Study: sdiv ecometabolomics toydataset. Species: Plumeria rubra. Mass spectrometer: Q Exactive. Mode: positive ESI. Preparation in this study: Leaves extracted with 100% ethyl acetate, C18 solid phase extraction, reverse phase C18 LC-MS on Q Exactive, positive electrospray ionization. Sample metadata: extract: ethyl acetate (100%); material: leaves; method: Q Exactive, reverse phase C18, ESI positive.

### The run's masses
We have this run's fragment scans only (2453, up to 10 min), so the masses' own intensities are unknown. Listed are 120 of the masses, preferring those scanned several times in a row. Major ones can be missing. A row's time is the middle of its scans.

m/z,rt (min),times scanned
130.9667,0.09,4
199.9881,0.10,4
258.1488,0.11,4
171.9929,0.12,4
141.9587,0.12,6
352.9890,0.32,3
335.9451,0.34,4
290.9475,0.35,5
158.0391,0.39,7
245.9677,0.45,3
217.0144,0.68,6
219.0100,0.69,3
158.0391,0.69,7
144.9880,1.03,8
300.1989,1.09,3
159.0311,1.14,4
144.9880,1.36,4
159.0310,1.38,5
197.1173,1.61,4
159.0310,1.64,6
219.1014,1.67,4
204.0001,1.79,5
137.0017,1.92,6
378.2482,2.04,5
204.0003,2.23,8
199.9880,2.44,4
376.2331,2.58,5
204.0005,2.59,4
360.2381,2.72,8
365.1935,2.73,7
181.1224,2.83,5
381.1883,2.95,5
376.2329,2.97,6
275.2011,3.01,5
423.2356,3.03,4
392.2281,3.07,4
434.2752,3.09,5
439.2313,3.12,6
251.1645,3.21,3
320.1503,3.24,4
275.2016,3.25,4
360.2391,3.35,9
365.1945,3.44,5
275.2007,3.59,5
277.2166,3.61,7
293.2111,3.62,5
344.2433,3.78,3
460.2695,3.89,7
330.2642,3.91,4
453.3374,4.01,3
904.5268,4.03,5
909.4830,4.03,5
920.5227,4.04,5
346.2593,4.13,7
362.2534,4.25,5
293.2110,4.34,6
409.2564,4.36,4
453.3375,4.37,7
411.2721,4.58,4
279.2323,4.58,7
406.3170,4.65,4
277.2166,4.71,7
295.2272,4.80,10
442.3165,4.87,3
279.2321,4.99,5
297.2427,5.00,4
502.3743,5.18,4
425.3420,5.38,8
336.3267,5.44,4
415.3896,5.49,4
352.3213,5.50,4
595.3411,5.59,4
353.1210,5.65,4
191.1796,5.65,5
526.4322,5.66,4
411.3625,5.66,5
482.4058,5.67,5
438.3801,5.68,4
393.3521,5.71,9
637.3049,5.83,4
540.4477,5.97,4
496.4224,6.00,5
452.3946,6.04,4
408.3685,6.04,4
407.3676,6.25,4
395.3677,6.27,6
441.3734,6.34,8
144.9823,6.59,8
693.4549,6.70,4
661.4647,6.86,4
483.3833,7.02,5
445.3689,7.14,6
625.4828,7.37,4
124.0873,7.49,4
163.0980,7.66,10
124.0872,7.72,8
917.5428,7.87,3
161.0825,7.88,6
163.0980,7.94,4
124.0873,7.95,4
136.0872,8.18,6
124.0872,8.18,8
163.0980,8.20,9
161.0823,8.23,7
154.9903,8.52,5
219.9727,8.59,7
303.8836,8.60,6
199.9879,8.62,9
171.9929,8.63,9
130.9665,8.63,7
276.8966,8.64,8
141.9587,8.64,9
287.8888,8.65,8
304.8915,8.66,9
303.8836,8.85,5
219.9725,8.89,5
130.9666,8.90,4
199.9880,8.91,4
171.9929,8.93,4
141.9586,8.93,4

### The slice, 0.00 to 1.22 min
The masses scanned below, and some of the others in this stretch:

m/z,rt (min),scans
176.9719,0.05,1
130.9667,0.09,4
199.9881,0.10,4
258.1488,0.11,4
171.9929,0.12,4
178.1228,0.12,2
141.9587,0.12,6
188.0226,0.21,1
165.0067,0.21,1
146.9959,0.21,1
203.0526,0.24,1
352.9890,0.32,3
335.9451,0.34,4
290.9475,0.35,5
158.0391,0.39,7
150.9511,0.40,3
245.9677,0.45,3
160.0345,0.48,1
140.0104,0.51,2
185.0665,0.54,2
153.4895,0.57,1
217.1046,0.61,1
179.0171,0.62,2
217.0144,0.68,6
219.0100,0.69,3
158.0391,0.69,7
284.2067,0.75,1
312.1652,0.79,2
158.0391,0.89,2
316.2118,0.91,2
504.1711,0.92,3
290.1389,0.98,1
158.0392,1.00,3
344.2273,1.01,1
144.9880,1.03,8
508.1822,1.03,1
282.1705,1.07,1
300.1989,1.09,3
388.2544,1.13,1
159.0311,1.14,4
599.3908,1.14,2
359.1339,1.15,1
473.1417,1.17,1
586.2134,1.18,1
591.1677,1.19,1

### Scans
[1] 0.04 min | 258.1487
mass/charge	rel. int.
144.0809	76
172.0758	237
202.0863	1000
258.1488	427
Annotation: Likely formula C16H19NO2 ([M+H]+, ion C16H20NO2+). Confidence 0.82. Likely class: Quinolines and derivatives.
Peak formulas, by exact mass: 258.1488 = C16H20NO2+ (precursor) | 202.0863 = C12H12NO2+ (loss of C4H8) | 172.0758 = C11H10NO+ (loss of C5H10O) | 144.0809 = C10H10N+

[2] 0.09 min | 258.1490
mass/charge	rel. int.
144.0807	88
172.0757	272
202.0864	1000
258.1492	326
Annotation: Likely formula C16H19NO2 ([M+H]+, ion C16H20NO2+). Confidence 0.84. Likely class: Quinolines and derivatives.
Peak formulas, by exact mass: 258.1492 = C16H20NO2+ (precursor) | 202.0864 = C12H12NO2+ (loss of C4H8) | 172.0757 = C11H10NO+ (loss of C5H10O) | 144.0807 = C10H10N+
Candidates for C16H19NO2 [M+H]+, with the chance of each: 4-methoxy-1-methyl-3-(3-methylbut-2-enyl)quinolin-2-one, COc1c(CC=C(C)C)c(=O)n(C)c2ccccc12 31% | other 69%

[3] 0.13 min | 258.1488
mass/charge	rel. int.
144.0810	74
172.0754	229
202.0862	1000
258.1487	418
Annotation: Likely formula C16H19NO2 ([M+H]+, ion C16H20NO2+). Confidence 0.82.
Peak formulas, by exact mass: 258.1487 = C16H20NO2+ (precursor) | 202.0862 = C12H12NO2+ (loss of C4H8) | 172.0754 = C11H10NO+ (loss of C5H10O) | 144.0810 = C10H10N+

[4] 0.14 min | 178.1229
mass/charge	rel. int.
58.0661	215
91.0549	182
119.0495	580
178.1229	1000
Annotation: Ion formula C11H16NO+; adduct and structure open. Confidence 1.00. Likely class: Benzene and substituted derivatives.
Peak formulas, by exact mass: 178.1229 = C11H16NO+ (precursor) | 119.0495 = C8H7O+ (loss of C3H9N) | 91.0549 = C7H7+ (loss of C4H9NO) | 58.0661 = C3H8N+
Candidates for C11H16NO [M]+, with the chance of each: (3-formylphenyl)methyl-trimethylazanium, C[N+](C)(C)Cc1cccc(C=O)c1 34% | (2-formylphenyl)methyl-trimethylazanium, C[N+](C)(C)Cc1ccccc1C=O 27% | trimethyl(phenacyl)azanium, C[N+](C)(C)CC(=O)c1ccccc1 16% | (4-formylphenyl)methyl-trimethylazanium, C[N+](C)(C)Cc1ccc(C=O)cc1 4% | other 19%

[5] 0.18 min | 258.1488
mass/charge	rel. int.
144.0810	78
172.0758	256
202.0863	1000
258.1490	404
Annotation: Likely formula C16H19NO2 ([M+H]+, ion C16H20NO2+). Confidence 0.84. Likely class: Quinolines and derivatives.
Peak formulas, by exact mass: 258.1490 = C16H20NO2+ (precursor) | 202.0863 = C12H12NO2+ (loss of C4H8) | 172.0758 = C11H10NO+ (loss of C5H10O) | 144.0810 = C10H10N+
Candidates for C16H19NO2 [M+H]+, with the chance of each: 4-methoxy-1-methyl-3-(3-methylbut-2-enyl)quinolin-2-one, COc1c(CC=C(C)C)c(=O)n(C)c2ccccc12 31% | other 69%

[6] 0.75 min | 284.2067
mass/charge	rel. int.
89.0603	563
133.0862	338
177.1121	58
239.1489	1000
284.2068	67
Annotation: Tentatively 3,6,9,12,15-Pentaoxaheptadecan-1-ol, CCOCCOCCOCCOCCOCCO (C12H26O6, [M+NH4]+). Confidence 0.55. Likely class: Organooxygen compounds.
Peak formulas, by exact mass: 284.2068 = C12H30NO6+ (precursor) | 239.1489 = C10H23O6+ (loss of C2H7N) | 133.0862 = C6H13O3+ | 89.0603 = C4H9O2+
Candidates for C12H26O6 [M+NH4]+, with the chance of each: 3,6,9,12,15-Pentaoxaheptadecan-1-ol, CCOCCOCCOCCOCCOCCO 55% | other 45%

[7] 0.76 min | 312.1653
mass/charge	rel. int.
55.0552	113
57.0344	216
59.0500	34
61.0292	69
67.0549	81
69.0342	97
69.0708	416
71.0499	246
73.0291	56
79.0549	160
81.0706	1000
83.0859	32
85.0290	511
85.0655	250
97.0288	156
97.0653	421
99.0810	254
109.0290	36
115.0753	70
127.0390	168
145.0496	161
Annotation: Likely formula C12H22O8 ([M+NH4]+, ion C12H26NO8+). Confidence 0.97.
Peak formulas, by exact mass: 145.0496 = C6H9O4+ | 127.0390 = C6H7O3+ | 115.0753 = C6H11O2+ | 99.0810 = C6H11O+ | 97.0653 = C6H9O+ | 97.0288 = C5H5O2+ | 85.0655 = C5H9O+ | 85.0290 = C4H5O2+ | 81.0706 = C6H9+ | 79.0549 = C6H7+ | 73.0291 = C3H5O2+ | 71.0499 = C4H7O+ | 69.0708 = C5H9+ | 69.0342 = C4H5O+ | 67.0549 = C5H7+ | 61.0292 = C2H5O2+ | 57.0344 = C3H5O+ | 55.0552 = C4H7+

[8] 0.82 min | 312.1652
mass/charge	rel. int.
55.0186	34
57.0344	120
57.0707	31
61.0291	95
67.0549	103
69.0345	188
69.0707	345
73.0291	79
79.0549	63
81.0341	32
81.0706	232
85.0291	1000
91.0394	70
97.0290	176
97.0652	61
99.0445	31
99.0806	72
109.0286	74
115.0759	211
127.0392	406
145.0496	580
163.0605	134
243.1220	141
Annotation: Likely formula C12H22O8 ([M+NH4]+, ion C12H26NO8+). Confidence 0.99.
Peak formulas, by exact mass: 163.0605 = C6H11O5+ | 145.0496 = C6H9O4+ | 127.0392 = C6H7O3+ | 115.0759 = C6H11O2+ | 109.0286 = C6H5O2+ | 99.0806 = C6H11O+ | 97.0652 = C6H9O+ | 97.0290 = C5H5O2+ | 91.0394 = C3H7O3+ | 85.0291 = C4H5O2+ | 81.0706 = C6H9+ | 79.0549 = C6H7+ | 73.0291 = C3H5O2+ | 69.0707 = C5H9+ | 69.0345 = C4H5O+ | 67.0549 = C5H7+ | 61.0291 = C2H5O2+ | 57.0344 = C3H5O+

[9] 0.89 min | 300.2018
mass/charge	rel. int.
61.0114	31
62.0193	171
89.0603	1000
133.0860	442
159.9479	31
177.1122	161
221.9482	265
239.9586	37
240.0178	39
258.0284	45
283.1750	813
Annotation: Hexaethylene glycol, OCCOCCOCCOCCOCCOCCO; C12H26O7, [M+NH4]+. No standard was run. Confidence 0.91. Likely class: Organooxygen compounds.
Peak formulas, by exact mass: 283.1750 = C12H27O7+ (loss of NH3) | 133.0860 = C6H13O3+ (*CCOCCOCCO) | 89.0603 = C4H9O2+ (*CCOCCO)
Candidates for C12H26O7 [M+NH4]+, with the chance of each: Hexaethylene glycol, OCCOCCOCCOCCOCCOCCO 91% | other 9%

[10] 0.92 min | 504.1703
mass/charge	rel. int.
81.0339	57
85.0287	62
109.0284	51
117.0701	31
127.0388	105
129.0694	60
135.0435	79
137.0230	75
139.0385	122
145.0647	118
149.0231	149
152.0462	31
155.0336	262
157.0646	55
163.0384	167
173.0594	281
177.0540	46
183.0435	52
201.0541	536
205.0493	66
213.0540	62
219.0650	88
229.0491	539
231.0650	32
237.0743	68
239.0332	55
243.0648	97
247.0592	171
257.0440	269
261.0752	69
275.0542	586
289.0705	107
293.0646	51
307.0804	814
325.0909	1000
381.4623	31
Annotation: Likely formula C21H26O13 ([M+NH4]+, ion C21H30NO13+). Confidence 0.98.
Peak formulas, by exact mass: 325.0909 = C15H17O8+ | 307.0804 = C15H15O7+ | 293.0646 = C14H13O7+ | 275.0542 = C14H11O6+ | 261.0752 = C14H13O5+ | 257.0440 = C14H9O5+ | 247.0592 = C13H11O5+ | 243.0648 = C14H11O4+ | 229.0491 = C13H9O4+ | 219.0650 = C12H11O4+ | 213.0540 = C13H9O3+ | 205.0493 = C11H9O4+ | 201.0541 = C12H9O3+ | 183.0435 = C12H7O2+ | 177.0540 = C10H9O3+ | 173.0594 = C11H9O2+ | 163.0384 = C9H7O3+ | 157.0646 = C11H9O+ | 155.0336 = C7H7O4+ | 149.0231 = C8H5O3+ | 145.0647 = C10H9O+ | 139.0385 = C7H7O3+ | 137.0230 = C7H5O3+ | 135.0435 = C8H7O2+ | 129.0694 = C10H9+ | 127.0388 = C6H7O3+ | 109.0284 = C6H5O2+ | 85.0287 = C4H5O2+ | 81.0339 = C5H5O+
Candidates for C21H26O13 [M+NH4]+, with the chance of each: COC(=O)C1=COC(OC2OC(CO)C(O)C(O)C2O)C2C1C1OC1C21C=C(C(C)O)C(=O)O1 45% | other 55%

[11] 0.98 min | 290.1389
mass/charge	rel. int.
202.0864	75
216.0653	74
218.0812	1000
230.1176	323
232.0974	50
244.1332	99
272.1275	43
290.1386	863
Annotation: Likely formula C16H19NO4 ([M+H]+, ion C16H20NO4+). Confidence 0.93. Likely class: Quinolines and derivatives.
Peak formulas, by exact mass: 290.1386 = C16H20NO4+ (precursor) | 272.1275 = C16H18NO3+ (loss of H2O) | 244.1332 = C15H18NO2+ (loss of CH2O2) | 232.0974 = C13H14NO3+ (loss of C3H6O) | 230.1176 = C14H16NO2+ (loss of C2H4O2) | 218.0812 = C12H12NO3+ (loss of C4H8O) | 216.0653 = C12H10NO3+ (loss of C4H10O) | 202.0864 = C12H12NO2+ (loss of C4H8O2)
Candidates for C16H19NO4 [M+H]+, with the chance of each: COc1c2c(nc3c(OC)cccc13)OC(C)(C)C(O)C2 7% | COc1c(C2OC2C(C)(C)O)c(=O)n(C)c2ccccc12 (in silico) 7% | Balfourodine, COc1cccc2c(=O)c3c(n(C)c12)OC(C(C)(C)O)C3 4% | other 82%

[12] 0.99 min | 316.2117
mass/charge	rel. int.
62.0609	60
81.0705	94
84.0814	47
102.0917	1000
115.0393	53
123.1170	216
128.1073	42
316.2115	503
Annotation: Likely formula C16H29NO5 ([M+H]+, ion C16H30NO5+). Confidence 0.91. Likely class: Fatty Acyls.
Peak formulas, by exact mass: 316.2115 = C16H30NO5+ (precursor) | 128.1073 = C7H14NO+ | 123.1170 = C9H15+ | 115.0393 = C5H7O3+ | 102.0917 = C5H12NO+ | 84.0814 = C5H10N+ | 81.0705 = C6H9+ | 62.0609 = C2H8NO+
Candidates for C16H29NO5 [M+H]+, with the chance of each: COC(=O)CCC(=O)OCCN1C(C)(C)CC(O)CC1(C)C 11% | CC1(C)CC(OC(=O)CCCC(=O)O)CC(C)(C)N1CCO (in silico) 3% | COC(=O)CCC(=O)OC1CC(C)(C)N(CCO)C(C)(C)C1 (in silico) 3% | other 83%

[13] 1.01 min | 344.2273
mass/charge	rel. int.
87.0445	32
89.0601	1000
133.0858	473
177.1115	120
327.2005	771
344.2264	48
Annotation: heptaethylene glycol, OCCOCCOCCOCCOCCOCCOCCO; C14H30O8, [M+NH4]+. No standard was run. Confidence 0.96. Likely class: Organooxygen compounds.
Peak formulas, by exact mass: 344.2264 = C14H34NO8+ (precursor) | 327.2005 = C14H31O8+ (loss of NH3) | 177.1115 = C8H17O4+ (*CCOCCOCCOCCO) | 133.0858 = C6H13O3+ (*CCOCCOCCO) | 89.0601 = C4H9O2+ (*CCOCCO)
Candidates for C14H30O8 [M+NH4]+, with the chance of each: heptaethylene glycol, OCCOCCOCCOCCOCCOCCOCCO 96% | other 4%

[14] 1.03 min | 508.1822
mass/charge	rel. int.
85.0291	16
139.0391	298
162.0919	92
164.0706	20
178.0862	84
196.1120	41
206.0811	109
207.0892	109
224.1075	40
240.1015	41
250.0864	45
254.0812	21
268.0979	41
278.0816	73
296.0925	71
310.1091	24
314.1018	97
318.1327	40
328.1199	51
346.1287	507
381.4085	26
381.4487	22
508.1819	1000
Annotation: Ion formula C24H30NO11+; adduct and structure open. Confidence 0.98.
Peak formulas, by exact mass: 508.1819 = C24H30NO11+ (precursor) | 346.1287 = C18H20NO6+ | 328.1199 = C18H18NO5+ | 318.1327 = C17H20NO5+ | 314.1018 = C17H16NO5+ | 310.1091 = C18H16NO4+ | 296.0925 = C17H14NO4+ | 278.0816 = C17H12NO3+ | 268.0979 = C16H14NO3+ | 254.0812 = C15H12NO3+ | 250.0864 = C16H12NO2+ | 240.1015 = C15H14NO2+ | 224.1075 = C15H14NO+ | 207.0892 = C11H13NO3+• | 206.0811 = C11H12NO3+ | 196.1120 = C14H14N+ | 178.0862 = C10H12NO2+ | 162.0919 = C10H12NO+ | 139.0391 = C7H7O3+

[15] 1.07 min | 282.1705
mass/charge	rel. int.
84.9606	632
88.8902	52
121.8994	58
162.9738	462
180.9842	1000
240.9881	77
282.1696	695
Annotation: Tentative composition C15H24NO4+. A better scan would help confirm this. Some main peaks are unassigned, so the spectrum may be mixed.

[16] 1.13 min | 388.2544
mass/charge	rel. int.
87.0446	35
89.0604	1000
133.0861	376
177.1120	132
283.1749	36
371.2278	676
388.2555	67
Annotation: Octaethylene glycol, OCCOCCOCCOCCOCCOCCOCCOCCO; C16H34O9, [M+NH4]+. No standard was run. Confidence 0.92. Likely class: Organooxygen compounds.
Peak formulas, by exact mass: 388.2555 = C16H38NO9+ (precursor) | 371.2278 = C16H35O9+ (loss of NH3) | 177.1120 = C8H17O4+ (*CCOCCOCCOCCO) | 133.0861 = C6H13O3+ (*CCOCCOCCO) | 89.0604 = C4H9O2+ (*CCOCCO)
Candidates for C16H34O9 [M+NH4]+, with the chance of each: Octaethylene glycol, OCCOCCOCCOCCOCCOCCOCCOCCO 92% | other 8%

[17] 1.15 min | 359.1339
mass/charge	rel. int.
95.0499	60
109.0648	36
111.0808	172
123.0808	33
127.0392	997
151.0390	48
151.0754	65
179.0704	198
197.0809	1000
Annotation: [M+H]+, C16H22O9, C=CC1C(OC2OC(CO)C(O)C(O)C2O)OC=C2C(=O)OCCC21, sweroside [level 2] Stereochemistry is not determined.
Peak formulas, by exact mass: 197.0809 = C10H13O4+ | 179.0704 = C10H11O3+ | 151.0754 = C9H11O2+ | 151.0390 = C8H7O3+ | 127.0392 = C6H7O3+ | 123.0808 = C8H11O+ | 111.0808 = C7H11O+ | 109.0648 = C7H9O+ | 95.0499 = C6H7O+

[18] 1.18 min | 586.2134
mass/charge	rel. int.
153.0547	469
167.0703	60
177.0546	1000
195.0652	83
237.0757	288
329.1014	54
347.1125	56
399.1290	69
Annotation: Likely formula C26H32O14 ([M+NH4]+, ion C26H36NO14+). Confidence 0.77.
Peak formulas, by exact mass: 399.1290 = C18H23O10+ | 347.1125 = C18H19O7+ | 329.1014 = C18H17O6+ | 237.0757 = C12H13O5+ | 195.0652 = C10H11O4+ | 177.0546 = C10H9O3+ | 167.0703 = C9H11O3+ | 153.0547 = C8H9O3+
Candidates for C26H32O14 [M+NH4]+, with the chance of each: Tarennin, COc1cc(C=CC(=O)OC2CC(C)(O)C3C(OC4OC(CO)C(O)C(O)C4O)OC=C(C(=O)O)C23)ccc1O 30% | other 70%

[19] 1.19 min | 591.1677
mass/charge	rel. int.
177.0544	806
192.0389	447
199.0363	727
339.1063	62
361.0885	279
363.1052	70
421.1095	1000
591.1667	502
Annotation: Elutes with scan 18, and the two masses fit one molecule, C26H32O14, as [M+NH4]+ there and [M+Na]+ here. That would make the ion C26H32NaO14+.
Peak formulas, by exact mass: 591.1667 = C26H32NaO14+ (precursor) | 421.1095 = C18H22NaO10+ | 363.1052 = C16H20NaO8+ | 361.0885 = C16H18NaO8+ | 199.0363 = C10H8NaO3+ | 192.0389 = C8H9NaO4+• | 177.0544 = C10H9O3+

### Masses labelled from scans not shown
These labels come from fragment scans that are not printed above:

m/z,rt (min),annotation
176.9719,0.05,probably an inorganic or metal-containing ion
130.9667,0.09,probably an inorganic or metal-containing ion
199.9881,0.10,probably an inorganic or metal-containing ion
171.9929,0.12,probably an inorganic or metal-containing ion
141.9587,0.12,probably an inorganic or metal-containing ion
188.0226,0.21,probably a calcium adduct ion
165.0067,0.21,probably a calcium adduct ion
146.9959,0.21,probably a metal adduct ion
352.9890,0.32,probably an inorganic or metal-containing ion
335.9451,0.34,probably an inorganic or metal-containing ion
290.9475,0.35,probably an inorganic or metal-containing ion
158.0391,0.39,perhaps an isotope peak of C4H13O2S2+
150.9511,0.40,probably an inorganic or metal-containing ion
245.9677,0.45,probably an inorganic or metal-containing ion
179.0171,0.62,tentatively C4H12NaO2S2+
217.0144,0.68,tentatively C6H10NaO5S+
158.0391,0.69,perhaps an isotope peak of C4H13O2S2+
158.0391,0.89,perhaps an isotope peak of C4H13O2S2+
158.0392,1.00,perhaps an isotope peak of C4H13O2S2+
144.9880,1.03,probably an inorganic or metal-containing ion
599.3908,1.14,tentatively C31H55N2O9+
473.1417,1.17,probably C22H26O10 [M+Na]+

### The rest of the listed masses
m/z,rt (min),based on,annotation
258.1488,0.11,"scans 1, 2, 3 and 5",probably C16H19NO2 [M+H]+
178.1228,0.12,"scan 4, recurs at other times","C11H16NO+ (perhaps background, or a peak's tail)"
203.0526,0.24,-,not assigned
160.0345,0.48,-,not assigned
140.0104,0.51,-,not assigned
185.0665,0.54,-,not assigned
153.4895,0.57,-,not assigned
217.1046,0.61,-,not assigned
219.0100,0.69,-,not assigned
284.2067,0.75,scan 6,"tentatively 3,6,9,12,15-Pentaoxaheptadecan-1-ol, C12H26O6 [M+NH4]+, usually a lab contaminant"
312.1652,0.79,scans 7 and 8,probably C12H22O8 [M+NH4]+
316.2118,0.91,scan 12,probably C16H29NO5 [M+H]+
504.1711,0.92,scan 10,probably C21H26O13 [M+NH4]+
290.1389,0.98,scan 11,probably C16H19NO4 [M+H]+
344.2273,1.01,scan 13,"heptaethylene glycol, C14H30O8 [M+NH4]+, usually a lab contaminant"
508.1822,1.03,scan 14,C24H30NO11+
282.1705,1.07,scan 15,tentatively C15H24NO4+ (the spectrum may be mixed)
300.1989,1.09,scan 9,"Hexaethylene glycol, C12H26O7 [M+NH4]+, usually a lab contaminant"
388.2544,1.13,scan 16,"Octaethylene glycol, C16H34O9 [M+NH4]+, usually a lab contaminant"
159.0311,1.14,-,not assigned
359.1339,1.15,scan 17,"putatively sweroside or an isomer, C16H22O9 [M+H]+"
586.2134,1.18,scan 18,probably C26H32O14 [M+NH4]+
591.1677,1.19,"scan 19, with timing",probably [M+Na]+ of the molecule that gives 586.2134 (C26H32O14)

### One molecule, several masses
- At 1.18 min, 2 masses probably come from one molecule, C26H32O14: 586.2134 [M+NH4]+ and 591.1677 [M+Na]+.